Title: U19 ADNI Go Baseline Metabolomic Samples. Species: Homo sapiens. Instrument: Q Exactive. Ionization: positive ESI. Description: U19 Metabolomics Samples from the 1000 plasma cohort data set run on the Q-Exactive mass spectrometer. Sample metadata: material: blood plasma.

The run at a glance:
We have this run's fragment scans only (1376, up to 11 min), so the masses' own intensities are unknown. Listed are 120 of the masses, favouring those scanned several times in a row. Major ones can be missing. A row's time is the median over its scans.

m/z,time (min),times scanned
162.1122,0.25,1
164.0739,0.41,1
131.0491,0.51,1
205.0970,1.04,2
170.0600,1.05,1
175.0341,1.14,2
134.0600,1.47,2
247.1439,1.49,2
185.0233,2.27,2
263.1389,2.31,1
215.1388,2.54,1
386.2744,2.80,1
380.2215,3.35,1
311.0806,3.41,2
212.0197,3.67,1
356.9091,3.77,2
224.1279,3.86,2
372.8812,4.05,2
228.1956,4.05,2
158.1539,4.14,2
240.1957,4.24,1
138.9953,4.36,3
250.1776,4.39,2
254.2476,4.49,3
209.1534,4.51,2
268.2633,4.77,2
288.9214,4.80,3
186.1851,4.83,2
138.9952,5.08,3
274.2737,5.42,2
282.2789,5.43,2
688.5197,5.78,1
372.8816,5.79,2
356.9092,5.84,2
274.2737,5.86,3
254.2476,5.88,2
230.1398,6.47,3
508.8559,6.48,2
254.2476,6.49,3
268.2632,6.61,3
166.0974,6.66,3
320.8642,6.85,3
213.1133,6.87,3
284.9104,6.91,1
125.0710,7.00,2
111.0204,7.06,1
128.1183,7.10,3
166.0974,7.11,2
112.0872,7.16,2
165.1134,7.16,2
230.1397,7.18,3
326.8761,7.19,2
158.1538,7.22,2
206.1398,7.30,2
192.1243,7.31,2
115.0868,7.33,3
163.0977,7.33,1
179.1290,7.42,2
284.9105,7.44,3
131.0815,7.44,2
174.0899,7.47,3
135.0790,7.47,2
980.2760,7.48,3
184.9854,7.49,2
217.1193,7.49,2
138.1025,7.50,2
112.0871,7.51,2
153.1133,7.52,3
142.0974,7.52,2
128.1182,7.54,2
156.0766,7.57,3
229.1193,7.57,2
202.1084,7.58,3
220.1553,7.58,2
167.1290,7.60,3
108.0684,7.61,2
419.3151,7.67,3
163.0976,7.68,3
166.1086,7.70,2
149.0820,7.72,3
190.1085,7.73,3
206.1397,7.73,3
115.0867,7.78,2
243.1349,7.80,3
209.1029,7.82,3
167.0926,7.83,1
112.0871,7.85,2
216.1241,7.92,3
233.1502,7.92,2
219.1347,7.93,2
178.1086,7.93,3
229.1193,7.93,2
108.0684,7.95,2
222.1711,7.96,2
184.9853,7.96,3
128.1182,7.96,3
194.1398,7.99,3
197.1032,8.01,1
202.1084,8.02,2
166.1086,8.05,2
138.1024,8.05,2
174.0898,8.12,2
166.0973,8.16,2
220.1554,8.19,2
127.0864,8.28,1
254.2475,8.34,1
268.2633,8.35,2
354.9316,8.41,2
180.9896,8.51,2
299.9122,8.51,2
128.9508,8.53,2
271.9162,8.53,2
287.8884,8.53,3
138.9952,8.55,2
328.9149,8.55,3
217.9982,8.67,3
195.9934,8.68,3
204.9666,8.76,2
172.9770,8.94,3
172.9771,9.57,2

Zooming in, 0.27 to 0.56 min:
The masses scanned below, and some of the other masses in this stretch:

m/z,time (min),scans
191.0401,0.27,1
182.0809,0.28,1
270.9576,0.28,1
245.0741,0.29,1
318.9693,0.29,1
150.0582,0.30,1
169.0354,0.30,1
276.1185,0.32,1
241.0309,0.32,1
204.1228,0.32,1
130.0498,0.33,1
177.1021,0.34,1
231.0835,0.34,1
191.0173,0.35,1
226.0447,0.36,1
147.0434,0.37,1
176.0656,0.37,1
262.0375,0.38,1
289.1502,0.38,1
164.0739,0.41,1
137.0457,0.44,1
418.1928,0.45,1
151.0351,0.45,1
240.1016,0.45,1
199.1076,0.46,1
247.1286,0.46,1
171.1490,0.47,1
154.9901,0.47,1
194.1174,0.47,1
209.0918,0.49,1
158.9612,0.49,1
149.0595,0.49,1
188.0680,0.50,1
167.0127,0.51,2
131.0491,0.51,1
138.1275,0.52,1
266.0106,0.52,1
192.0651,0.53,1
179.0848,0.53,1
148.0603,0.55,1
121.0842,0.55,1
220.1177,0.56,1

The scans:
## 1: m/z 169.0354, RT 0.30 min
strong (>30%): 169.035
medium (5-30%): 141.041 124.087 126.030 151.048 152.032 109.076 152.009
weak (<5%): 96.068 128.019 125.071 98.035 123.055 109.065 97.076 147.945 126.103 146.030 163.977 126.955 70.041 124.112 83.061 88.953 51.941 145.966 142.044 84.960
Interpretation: [M+H]+ of C5H4N4O3, probably Uric acid, O=c1[nH]c(=O)c2[nH]c(O)nc2[nH]1.

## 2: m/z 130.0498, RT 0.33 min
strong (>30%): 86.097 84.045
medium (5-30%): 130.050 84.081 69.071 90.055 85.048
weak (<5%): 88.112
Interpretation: Composition C5H8NO3+; not identified further. Possibly formed in the source.

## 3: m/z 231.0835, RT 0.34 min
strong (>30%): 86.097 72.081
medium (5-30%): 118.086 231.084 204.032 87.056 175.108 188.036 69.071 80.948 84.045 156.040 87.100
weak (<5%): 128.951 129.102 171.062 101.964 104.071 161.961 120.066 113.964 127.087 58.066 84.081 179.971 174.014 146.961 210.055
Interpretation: No annotation.

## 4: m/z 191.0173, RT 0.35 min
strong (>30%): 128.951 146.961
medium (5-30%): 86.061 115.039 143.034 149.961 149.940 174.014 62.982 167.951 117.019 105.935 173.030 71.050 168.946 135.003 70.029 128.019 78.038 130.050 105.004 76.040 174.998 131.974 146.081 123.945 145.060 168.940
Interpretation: Elutes with scan 1, and together they fit one molecule, C5H4N4O3, as [M+H]+ there and [M+Na]+ here. From this scan alone: Likely inorganic or metal-containing ion. A better scan would help confirm this.

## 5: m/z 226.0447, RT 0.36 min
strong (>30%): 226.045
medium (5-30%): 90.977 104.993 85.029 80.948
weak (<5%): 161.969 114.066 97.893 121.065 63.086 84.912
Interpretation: Likely inorganic or metal-containing ion. A better scan would help confirm this.

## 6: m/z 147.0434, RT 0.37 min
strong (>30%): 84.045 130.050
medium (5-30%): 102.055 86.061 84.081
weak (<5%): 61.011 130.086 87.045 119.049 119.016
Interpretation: Composition C9H7O2+; not identified further. A better scan would help confirm this. Much of the strong signal is not assigned to this ion.

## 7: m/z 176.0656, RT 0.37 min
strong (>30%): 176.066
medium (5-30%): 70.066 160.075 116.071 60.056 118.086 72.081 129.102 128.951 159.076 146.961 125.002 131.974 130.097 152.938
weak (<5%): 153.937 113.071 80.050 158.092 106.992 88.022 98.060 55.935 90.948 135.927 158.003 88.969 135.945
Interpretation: Low-mass fragments fit 113.071 C5H9N2O+, 98.060 C5H8NO+.

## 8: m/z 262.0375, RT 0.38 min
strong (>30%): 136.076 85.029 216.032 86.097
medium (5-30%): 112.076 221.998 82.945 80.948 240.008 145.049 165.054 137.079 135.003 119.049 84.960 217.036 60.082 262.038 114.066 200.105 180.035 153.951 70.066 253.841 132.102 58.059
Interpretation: [M+H]+ of C9H11NO6S; best candidate, uncertain: tyrosine O-sulfate, NC(Cc1ccc(OS(=O)(=O)O)cc1)C(=O)O.
Structure candidates for C9H11NO6S [M+H]+, most likely first: tyrosine O-sulfate, NC(Cc1ccc(OS(=O)(=O)O)cc1)C(=O)O: 0.64; N-sulfotyrosine, O=C(O)C(Cc1ccc(O)cc1)NS(=O)(=O)O: 0.08; not listed: 0.28
Assigned peaks: 262.038 C9H12NO6S+ precursor; 216.032 C8H10NO4S+ (CH2O2 lost); 165.054 C9H9O3+ (H3NO3S lost); 145.049 C6H9O4+; 136.076 C8H10NO+; 119.049 C8H7O+; 112.076 C6H10NO+; 85.029 C4H5O2+; 70.066 C4H8N+

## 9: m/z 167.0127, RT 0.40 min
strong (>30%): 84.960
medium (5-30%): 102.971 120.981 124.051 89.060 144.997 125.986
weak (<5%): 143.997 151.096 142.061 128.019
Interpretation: Likely inorganic or metal-containing ion.

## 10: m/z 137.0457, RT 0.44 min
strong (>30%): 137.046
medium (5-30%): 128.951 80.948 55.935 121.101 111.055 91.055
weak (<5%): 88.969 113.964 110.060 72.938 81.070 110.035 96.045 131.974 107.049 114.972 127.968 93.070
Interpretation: Composition C5H5N4O+; not identified further. A better scan would help confirm this.

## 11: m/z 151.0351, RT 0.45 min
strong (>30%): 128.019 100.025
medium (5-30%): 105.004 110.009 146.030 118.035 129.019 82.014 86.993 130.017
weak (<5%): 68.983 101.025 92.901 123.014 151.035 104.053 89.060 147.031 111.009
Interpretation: Likely magnesium adduct ion: MgC5H7N2O2+.

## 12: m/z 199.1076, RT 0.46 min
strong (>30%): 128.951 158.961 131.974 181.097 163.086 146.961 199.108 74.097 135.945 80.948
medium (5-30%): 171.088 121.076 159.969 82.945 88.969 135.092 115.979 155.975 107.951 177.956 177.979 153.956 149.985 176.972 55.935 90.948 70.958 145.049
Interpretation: Ion C9H15N2O3+, likely [M+H]+ of C9H14N2O3; structure open. Much of the strong signal is not assigned to this ion.

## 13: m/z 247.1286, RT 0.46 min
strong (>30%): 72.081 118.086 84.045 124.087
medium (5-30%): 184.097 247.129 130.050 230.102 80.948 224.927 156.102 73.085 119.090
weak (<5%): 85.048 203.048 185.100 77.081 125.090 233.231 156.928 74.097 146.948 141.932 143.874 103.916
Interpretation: [M+H]+ of C10H18N2O5; best candidate, uncertain: gamma-glutamylvaline, CC(C)C(NC(=O)CCC(N)C(=O)O)C(=O)O.
Structure candidates for C10H18N2O5 [M+H]+, most likely first: gamma-glutamylvaline, CC(C)C(NC(=O)CCC(N)C(=O)O)C(=O)O: 0.69; 2-amino-5-[[(1S)-1-carboxybutyl]amino]-5-oxopentanoic acid, CCCC(NC(=O)CCC(N)C(=O)O)C(=O)O: 0.04; not listed: 0.27
Assigned peaks: 247.129 C10H19N2O5+ precursor; 230.102 C10H16NO5+ (NH3 lost); 184.097 C9H14NO3+ (CH5NO2 lost); 156.102 C8H14NO2+ (C2H5NO3 lost); 130.050 C5H8NO3+; 118.086 C5H12NO2+; 84.045 C4H6NO+; 72.081 C4H10N+

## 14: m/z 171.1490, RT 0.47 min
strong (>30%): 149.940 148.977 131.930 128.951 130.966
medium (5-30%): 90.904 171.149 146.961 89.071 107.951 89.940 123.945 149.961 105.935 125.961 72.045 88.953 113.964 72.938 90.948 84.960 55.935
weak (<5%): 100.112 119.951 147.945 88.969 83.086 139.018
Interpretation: Tentative composition C9H19N2O+. A better scan would help confirm this. Much of the strong signal is not assigned to this ion.

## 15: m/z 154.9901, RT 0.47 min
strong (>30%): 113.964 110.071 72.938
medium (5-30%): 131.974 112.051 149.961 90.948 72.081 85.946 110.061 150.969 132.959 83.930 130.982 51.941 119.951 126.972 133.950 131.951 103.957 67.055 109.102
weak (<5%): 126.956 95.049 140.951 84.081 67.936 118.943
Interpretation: Likely inorganic or metal-containing ion.

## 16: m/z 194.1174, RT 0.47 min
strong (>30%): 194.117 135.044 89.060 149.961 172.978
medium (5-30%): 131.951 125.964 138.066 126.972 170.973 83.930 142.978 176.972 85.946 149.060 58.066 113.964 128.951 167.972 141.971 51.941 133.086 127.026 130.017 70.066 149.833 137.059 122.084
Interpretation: Composition C11H16NO2+; not identified further. A better scan would help confirm this.

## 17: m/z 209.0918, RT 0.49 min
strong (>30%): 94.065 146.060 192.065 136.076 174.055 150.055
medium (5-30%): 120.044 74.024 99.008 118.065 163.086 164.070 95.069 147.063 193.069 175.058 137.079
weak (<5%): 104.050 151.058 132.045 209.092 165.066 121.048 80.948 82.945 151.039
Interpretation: [M+H]+ of Kynurenine (C10H12N2O3); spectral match. Nc1ccccc1C(=O)CC(N)C(=O)O.
Assigned peaks: 209.092 C10H13N2O3+ precursor; 192.065 C10H10NO3+ (NH3 lost); 174.055 C10H8NO2+ (H2O + NH3 lost); 164.070 C9H10NO2+ (CH3NO lost); 163.086 C9H11N2O+ (CH2O2 lost); 150.055 C8H8NO2+ (C2H5NO lost); 146.060 C9H8NO+ (CH5NO2 lost); 136.076 C8H10NO+ (C2H3NO2 lost); 132.045 C8H6NO+ (C2H7NO2 lost); 120.044 C7H6NO+ (C3H7NO2 lost); 118.065 C8H8N+ (C2H5NO3 lost); 104.050 C7H6N+; 99.008 C4H3O3+; 94.065 C6H8N+; 74.024 C2H4NO2+

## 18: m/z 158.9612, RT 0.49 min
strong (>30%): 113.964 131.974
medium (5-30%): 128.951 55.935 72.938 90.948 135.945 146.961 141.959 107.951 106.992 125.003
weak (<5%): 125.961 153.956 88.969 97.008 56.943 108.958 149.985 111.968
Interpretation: Likely inorganic or metal-containing ion.

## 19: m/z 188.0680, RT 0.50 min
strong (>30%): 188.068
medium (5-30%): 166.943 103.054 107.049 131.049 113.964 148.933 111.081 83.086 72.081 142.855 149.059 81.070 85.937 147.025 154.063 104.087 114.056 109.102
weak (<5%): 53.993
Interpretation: Tentative composition C9H11NNaO2+. A better scan would help confirm this.

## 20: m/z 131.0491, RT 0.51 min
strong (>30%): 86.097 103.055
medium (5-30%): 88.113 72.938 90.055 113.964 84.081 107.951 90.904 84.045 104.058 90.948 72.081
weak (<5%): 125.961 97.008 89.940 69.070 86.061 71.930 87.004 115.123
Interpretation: Neutral losses: CO to 103.055. Low-mass fragments fit 103.055 C8H7+, 84.081 C5H10N+.

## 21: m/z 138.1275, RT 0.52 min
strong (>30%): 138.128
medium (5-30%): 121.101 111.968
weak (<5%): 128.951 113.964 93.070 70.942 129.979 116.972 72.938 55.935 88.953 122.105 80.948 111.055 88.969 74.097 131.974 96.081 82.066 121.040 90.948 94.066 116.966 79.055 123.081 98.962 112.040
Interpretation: Composition C9H16N+; not identified further.

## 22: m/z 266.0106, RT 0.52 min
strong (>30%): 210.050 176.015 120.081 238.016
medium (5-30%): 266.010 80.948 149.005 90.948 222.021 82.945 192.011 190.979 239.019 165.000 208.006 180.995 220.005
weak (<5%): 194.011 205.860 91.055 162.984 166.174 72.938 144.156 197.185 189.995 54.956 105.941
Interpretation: Likely iron adduct ion: FeC10H12NO4+. A better scan would help confirm this.

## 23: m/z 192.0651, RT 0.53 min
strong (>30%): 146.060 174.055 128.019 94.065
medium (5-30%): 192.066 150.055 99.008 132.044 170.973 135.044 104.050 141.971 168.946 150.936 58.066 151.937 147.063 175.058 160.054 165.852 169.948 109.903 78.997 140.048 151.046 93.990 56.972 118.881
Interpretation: Appears at about the same time as scan 17, and the two masses fit one molecule, C10H12N2O3, as [M+H]+ there and [M+H-NH3]+ here. From this scan alone: [M+H]+ of C10H9NO3; best candidate, uncertain: 4-anilino-4-oxobut-2-enoic acid, O=C(O)C=CC(=O)Nc1ccccc1.
Structure candidates for C10H9NO3 [M+H]+, most likely first: 4-anilino-4-oxobut-2-enoic acid, O=C(O)C=CC(=O)Nc1ccccc1: 0.67; not listed: 0.33
Assigned peaks: 192.066 C10H10NO3+ precursor; 174.055 C10H8NO2+ (H2O lost); 150.055 C8H8NO2+ (C2H2O lost); 146.060 C9H8NO+ (CH2O2 lost); 135.044 C8H7O2+ (C2H3NO lost); 132.044 C8H6NO+ (C2H4O2 lost); 104.050 C7H6N+ (C3H4O3 lost); 99.008 C4H3O3+ (C6H7N lost); 94.065 C6H8N+ (C4H2O3 lost)

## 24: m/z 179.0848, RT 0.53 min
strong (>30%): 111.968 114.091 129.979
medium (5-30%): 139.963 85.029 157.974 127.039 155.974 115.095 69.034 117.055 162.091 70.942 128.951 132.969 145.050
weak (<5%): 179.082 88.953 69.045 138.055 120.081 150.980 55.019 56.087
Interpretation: Tentative composition C6H15N2O2S+. Another ion of the same compound would help confirm this. Much of the strong signal is not assigned to this ion.

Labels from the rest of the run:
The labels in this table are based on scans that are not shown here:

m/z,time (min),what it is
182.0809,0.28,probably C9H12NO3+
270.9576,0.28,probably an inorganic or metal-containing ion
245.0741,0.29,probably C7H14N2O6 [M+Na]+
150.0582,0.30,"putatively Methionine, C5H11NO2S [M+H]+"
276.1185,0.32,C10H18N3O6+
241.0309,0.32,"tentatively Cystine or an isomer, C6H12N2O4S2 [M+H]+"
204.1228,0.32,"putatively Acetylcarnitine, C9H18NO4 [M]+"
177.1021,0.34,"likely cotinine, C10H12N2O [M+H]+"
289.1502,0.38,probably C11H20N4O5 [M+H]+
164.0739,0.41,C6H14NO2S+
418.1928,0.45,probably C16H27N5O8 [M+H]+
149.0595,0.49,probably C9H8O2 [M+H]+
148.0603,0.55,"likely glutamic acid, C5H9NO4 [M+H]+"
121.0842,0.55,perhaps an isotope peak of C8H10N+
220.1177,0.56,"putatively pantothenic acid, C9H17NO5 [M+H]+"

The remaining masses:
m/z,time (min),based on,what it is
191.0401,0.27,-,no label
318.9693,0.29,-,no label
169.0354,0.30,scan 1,"likely Uric acid, C5H4N4O3 [M+H]+"
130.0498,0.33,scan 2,probably C5H8NO3+
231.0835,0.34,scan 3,no label
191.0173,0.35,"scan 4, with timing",probably [M+Na]+ of the molecule that gives 169.0354 (likely Uric acid)
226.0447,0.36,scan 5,probably an inorganic or metal-containing ion
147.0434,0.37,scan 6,probably C9H7O2+ (the spectrum may be mixed)
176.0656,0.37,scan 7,no label
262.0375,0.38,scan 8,"tentatively tyrosine O-sulfate, C9H11NO6S [M+H]+"
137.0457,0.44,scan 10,probably C5H5N4O+
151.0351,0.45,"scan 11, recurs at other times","probably a magnesium adduct ion (perhaps background, or a peak's tail)"
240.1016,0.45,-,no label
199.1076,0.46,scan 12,probably C9H14N2O3 [M+H]+ (the spectrum may be mixed)
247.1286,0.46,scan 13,"tentatively gamma-glutamylvaline, C10H18N2O5 [M+H]+"
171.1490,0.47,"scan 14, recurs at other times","tentatively C9H19N2O+ (the spectrum may be mixed) (perhaps background, or a peak's tail)"
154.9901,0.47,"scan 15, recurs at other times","probably an inorganic or metal-containing ion (perhaps background, or a peak's tail)"
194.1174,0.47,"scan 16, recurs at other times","probably C11H16NO2+ (perhaps background, or a peak's tail)"
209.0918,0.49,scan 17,"putatively Kynurenine, C10H12N2O3 [M+H]+"
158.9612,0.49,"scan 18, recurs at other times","probably an inorganic or metal-containing ion (perhaps background, or a peak's tail)"
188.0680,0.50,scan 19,tentatively C9H11NNaO2+
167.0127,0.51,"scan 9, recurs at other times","probably an inorganic or metal-containing ion (perhaps background, or a peak's tail)"
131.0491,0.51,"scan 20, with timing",probably [M+H-H2O]+ of the molecule that gives 149.0595 (C9H8O2)
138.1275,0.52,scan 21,probably C9H16N+
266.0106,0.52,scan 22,probably an iron adduct ion
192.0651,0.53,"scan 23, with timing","tentatively 4-anilino-4-oxobut-2-enoic acid, C10H9NO3 [M+H]+, though it may just be [M+H-NH3]+ of the molecule that gives 209.0918 (putatively Kynurenine)"
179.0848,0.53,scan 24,tentatively C6H15N2O2S+ (the spectrum may be mixed)

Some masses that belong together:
- At 0.30 min, 2 masses probably come from one molecule, likely Uric acid (C5H4N4O3): 169.0354 [M+H]+ and 191.0173 [M+Na]+.
- At 0.49 min, 2 masses probably come from one molecule, C9H8O2: 149.0595 [M+H]+ and 131.0491 [M+H-H2O]+.